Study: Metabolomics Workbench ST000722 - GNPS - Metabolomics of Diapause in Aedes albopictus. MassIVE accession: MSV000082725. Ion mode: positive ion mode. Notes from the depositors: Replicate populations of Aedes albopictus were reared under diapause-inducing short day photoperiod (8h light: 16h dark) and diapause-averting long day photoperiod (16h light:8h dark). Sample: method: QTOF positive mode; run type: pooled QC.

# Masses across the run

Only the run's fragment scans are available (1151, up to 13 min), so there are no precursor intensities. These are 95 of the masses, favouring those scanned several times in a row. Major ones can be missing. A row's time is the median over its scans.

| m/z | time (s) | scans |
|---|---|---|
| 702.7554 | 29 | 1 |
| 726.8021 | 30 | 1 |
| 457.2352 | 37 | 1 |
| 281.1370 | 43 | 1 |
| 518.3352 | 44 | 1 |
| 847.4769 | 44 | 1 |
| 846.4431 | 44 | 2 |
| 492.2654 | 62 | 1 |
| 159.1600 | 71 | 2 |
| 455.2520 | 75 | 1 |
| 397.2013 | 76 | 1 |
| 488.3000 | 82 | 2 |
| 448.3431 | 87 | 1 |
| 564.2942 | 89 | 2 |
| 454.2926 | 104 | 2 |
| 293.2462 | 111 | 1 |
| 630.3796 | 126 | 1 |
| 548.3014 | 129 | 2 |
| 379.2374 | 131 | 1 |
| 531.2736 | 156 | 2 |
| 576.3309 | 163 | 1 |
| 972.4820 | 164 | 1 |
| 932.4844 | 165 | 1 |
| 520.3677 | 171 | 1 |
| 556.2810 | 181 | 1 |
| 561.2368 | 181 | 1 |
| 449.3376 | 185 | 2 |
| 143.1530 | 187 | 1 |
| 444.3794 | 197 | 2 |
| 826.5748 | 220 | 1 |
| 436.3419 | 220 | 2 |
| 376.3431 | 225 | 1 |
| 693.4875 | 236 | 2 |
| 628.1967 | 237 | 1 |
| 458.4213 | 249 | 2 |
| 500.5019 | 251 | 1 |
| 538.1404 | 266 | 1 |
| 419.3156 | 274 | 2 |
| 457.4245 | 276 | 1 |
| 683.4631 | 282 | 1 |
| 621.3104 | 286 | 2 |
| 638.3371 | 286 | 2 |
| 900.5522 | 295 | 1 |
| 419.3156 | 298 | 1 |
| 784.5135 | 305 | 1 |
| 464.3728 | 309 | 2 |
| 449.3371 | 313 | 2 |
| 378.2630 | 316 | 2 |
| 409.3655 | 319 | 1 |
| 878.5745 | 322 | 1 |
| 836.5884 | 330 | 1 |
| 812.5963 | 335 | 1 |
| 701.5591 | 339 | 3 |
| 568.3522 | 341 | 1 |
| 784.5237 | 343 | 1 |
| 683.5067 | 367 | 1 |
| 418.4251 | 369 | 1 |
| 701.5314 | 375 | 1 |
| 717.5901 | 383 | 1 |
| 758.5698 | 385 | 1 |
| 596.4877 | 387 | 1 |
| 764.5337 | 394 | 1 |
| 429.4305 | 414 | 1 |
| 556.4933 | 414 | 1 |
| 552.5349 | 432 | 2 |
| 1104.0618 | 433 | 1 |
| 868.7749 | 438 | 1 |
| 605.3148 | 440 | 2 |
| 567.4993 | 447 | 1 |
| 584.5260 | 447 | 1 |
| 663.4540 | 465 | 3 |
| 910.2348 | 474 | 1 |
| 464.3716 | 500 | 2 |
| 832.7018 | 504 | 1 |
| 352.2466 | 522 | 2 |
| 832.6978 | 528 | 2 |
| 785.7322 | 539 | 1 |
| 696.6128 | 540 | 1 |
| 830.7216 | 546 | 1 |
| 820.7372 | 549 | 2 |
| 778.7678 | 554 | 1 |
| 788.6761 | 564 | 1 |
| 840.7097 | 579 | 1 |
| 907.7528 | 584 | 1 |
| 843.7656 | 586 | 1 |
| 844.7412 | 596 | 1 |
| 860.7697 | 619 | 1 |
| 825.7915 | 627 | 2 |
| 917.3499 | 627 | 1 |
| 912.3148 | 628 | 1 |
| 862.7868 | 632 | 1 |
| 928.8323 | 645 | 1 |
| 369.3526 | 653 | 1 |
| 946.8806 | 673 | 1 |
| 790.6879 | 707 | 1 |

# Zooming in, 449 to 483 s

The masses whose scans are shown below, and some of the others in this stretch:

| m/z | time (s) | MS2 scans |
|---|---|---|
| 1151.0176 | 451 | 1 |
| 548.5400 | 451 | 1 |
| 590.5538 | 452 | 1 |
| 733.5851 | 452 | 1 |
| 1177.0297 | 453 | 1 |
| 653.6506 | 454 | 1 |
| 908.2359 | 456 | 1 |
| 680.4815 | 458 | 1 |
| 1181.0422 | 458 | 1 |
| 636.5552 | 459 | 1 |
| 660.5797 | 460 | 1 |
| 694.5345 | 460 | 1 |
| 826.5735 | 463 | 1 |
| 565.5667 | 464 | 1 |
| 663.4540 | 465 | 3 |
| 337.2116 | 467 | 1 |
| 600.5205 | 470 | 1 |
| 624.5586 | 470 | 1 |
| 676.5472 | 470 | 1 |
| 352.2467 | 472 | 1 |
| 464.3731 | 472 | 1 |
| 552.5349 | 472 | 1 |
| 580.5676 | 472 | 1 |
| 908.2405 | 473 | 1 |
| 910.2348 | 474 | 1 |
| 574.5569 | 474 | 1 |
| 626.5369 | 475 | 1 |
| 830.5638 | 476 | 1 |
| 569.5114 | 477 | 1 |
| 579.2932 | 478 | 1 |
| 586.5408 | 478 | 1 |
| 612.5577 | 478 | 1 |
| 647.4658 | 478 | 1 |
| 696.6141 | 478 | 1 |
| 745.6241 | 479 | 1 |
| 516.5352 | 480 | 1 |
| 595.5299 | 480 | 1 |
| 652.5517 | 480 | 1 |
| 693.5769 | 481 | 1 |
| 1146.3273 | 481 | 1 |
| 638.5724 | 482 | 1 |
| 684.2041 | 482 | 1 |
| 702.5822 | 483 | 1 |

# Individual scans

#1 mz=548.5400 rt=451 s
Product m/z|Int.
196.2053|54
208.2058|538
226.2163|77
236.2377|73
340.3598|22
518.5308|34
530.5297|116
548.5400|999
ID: Composition C36H70NO2+; not identified further. Estimated probability 1.00. Likely class: Sphingolipids.

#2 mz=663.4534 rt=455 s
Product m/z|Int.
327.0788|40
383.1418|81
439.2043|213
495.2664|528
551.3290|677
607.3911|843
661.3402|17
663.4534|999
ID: C42H63O4P, seen as [M+H]+. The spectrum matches Tris(2,4-di-tert-butylphenyl)phosphate, CC(C)(C)c1ccc(OP(=O)(Oc2ccc(C(C)(C)C)cc2C(C)(C)C)Oc2ccc(C(C)(C)C)cc2C(C)(C)C)c(C(C)(C)C)c1 (MSI level 2). No standard was run, so an isomer is possible. Compound class: Organic phosphoric acids and derivatives.

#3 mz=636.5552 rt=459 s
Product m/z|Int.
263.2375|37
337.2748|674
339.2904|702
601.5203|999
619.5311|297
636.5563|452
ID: diacylglycerol; DG 18:1_18:2; C39H70O5; [M+NH4]+. Double-bond positions are not determined.

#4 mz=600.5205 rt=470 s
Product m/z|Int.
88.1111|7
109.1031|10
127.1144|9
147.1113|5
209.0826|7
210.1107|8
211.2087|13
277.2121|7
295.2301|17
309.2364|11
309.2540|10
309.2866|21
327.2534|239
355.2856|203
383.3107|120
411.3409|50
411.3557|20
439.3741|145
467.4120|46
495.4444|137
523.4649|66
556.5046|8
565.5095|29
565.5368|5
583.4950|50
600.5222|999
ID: Composition C35H70NO6+; not identified further. Estimated probability 1.00. Likely class: Glycerolipids.

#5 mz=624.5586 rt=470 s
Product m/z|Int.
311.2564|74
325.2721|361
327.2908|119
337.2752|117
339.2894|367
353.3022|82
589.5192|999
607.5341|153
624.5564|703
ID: Lipid: DG 17:1_18:1 (C38H70O5, [M+NH4]+).

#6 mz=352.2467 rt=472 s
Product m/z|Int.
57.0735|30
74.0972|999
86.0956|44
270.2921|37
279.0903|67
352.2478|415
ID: Composition C20H34NO4+; not identified further. Estimated probability 0.97.

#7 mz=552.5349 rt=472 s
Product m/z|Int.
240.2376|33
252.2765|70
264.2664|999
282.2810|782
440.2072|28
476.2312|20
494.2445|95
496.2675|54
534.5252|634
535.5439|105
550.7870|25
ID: Cer 18:1;O2/17:0, C35H69NO3, [M+H]+; ceramide by its class-specific fragments.

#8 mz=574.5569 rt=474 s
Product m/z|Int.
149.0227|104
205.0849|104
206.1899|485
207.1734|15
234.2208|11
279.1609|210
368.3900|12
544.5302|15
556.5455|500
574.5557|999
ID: Composition C38H72NO2+; not identified further. Estimated probability 0.95.

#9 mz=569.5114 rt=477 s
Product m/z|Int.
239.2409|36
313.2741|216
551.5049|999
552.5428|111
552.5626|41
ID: Tentative composition C35H69O5+.

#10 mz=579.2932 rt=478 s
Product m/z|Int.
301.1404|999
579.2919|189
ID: Tentative composition C32H44NaO8+. Estimated probability 0.82.

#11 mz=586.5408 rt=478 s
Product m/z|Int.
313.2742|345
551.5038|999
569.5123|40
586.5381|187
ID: [M+NH4]+ of DG 16:0_16:0, C35H68O5 (rule-based lipid annotation).

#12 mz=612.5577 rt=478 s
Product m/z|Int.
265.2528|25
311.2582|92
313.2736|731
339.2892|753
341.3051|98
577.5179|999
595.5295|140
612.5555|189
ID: Lipid: DG 16:0_18:1 (C37H70O5, [M+NH4]+).

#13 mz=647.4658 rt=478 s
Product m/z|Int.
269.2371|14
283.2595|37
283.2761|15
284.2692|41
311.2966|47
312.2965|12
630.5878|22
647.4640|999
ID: Tentative composition C35H68O8P+. This scan alone may not settle the call.

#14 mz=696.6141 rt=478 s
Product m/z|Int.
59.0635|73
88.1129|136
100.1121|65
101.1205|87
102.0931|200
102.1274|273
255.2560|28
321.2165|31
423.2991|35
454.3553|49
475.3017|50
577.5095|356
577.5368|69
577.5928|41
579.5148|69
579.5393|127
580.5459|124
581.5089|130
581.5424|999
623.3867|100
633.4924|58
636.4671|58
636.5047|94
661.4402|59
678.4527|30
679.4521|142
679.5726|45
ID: Tentative composition C42H82NO6+.

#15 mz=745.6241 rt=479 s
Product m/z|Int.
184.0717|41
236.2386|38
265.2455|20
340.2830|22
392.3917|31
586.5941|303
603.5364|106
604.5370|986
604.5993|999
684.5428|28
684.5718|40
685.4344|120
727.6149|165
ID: Ion C42H86N2O6P+, likely [M+H]+ of C42H85N2O6P; structure open. Estimated probability 0.93. Likely class: Organic phosphoric acids and derivatives.

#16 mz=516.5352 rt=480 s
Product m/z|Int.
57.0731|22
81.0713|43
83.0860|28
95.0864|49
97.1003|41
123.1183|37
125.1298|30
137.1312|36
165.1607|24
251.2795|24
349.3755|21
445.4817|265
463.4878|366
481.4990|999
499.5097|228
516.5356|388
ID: Ion C32H70NO3+, likely [M+NH4]+ of C32H66O3; structure open. Estimated probability 0.93.

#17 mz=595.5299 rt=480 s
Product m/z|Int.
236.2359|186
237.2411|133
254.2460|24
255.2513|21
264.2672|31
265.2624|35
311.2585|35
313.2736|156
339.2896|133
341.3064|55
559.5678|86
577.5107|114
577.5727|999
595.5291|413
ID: Elutes with scan 12, and the two masses fit one molecule, C37H70O5, as [M+NH4]+ there and [M+H]+ here. That would make the ion C37H71O5+.

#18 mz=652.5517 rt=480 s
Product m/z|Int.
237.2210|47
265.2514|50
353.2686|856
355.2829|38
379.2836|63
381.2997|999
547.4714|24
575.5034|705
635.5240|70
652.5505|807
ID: Ion C39H74NO6+, likely [M+NH4]+ of C39H70O6; structure open. Estimated probability 1.00. Likely class: Glycerolipids.

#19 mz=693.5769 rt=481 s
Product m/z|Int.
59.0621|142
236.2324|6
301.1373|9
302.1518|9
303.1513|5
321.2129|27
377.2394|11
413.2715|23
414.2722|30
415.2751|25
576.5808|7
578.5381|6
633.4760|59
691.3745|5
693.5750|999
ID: Composition C41H77N2O6+; not identified further. Another ion of the same compound would help confirm this.

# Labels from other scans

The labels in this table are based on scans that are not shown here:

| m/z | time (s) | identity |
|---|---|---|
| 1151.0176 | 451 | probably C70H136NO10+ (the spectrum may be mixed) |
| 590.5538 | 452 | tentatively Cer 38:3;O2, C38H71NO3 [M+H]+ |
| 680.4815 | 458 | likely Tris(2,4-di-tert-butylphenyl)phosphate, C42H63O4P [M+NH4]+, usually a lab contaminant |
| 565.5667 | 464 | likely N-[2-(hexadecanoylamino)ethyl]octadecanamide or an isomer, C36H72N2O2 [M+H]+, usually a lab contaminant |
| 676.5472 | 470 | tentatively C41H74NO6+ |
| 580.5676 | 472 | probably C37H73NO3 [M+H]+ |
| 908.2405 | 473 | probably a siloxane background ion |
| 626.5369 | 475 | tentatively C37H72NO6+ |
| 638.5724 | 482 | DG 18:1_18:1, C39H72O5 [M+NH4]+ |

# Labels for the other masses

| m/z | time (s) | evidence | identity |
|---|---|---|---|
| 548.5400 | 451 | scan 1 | C36H70NO2+ |
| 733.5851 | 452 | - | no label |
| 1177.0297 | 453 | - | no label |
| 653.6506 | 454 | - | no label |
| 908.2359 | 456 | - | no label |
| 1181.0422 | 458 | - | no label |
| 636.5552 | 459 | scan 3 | DG 18:1_18:2, C39H70O5 [M+NH4]+ |
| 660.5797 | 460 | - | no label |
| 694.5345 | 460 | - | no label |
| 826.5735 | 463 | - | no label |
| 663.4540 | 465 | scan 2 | putatively Tris(2,4-di-tert-butylphenyl)phosphate, C42H63O4P [M+H]+, usually a lab contaminant |
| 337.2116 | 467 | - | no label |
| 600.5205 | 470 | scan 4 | C35H70NO6+ |
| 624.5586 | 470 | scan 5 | DG 17:1_18:1, C38H70O5 [M+NH4]+ |
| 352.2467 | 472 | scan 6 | C20H34NO4+ |
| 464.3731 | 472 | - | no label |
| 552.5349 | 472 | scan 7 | Cer 18:1;O2/17:0, C35H69NO3 [M+H]+ |
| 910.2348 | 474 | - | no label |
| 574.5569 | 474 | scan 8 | C38H72NO2+ |
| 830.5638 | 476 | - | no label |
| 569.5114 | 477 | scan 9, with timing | probably [M+H]+ of the molecule that gives 586.5408 (DG 16:0_16:0) |
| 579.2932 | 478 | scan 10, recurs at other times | tentatively C32H44NaO8+ (perhaps background, or a peak's tail) |
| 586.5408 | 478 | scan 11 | DG 16:0_16:0, C35H68O5 [M+NH4]+ |
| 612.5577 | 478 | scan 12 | DG 16:0_18:1, C37H70O5 [M+NH4]+ |
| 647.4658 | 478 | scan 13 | tentatively C35H68O8P+ |
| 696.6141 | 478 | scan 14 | tentatively C42H82NO6+ |
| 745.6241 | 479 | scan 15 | probably C42H85N2O6P [M+H]+ |
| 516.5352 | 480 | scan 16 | probably C32H66O3 [M+NH4]+ |
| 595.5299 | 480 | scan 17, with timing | probably [M+H]+ of the molecule that gives 612.5577 (DG 16:0_18:1) |
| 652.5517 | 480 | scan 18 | probably C39H70O6 [M+NH4]+ |
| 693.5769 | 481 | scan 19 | probably C41H77N2O6+ |
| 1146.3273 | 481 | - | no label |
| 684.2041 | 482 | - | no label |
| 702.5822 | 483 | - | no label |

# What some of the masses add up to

- At 478 s, 2 masses probably come from one molecule, DG 16:0_16:0 (C35H68O5): 586.5408 [M+NH4]+ and 569.5114 [M+H]+.
- At 478 s, 2 masses probably come from one molecule, DG 16:0_18:1 (C37H70O5): 612.5577 [M+NH4]+ and 595.5299 [M+H]+.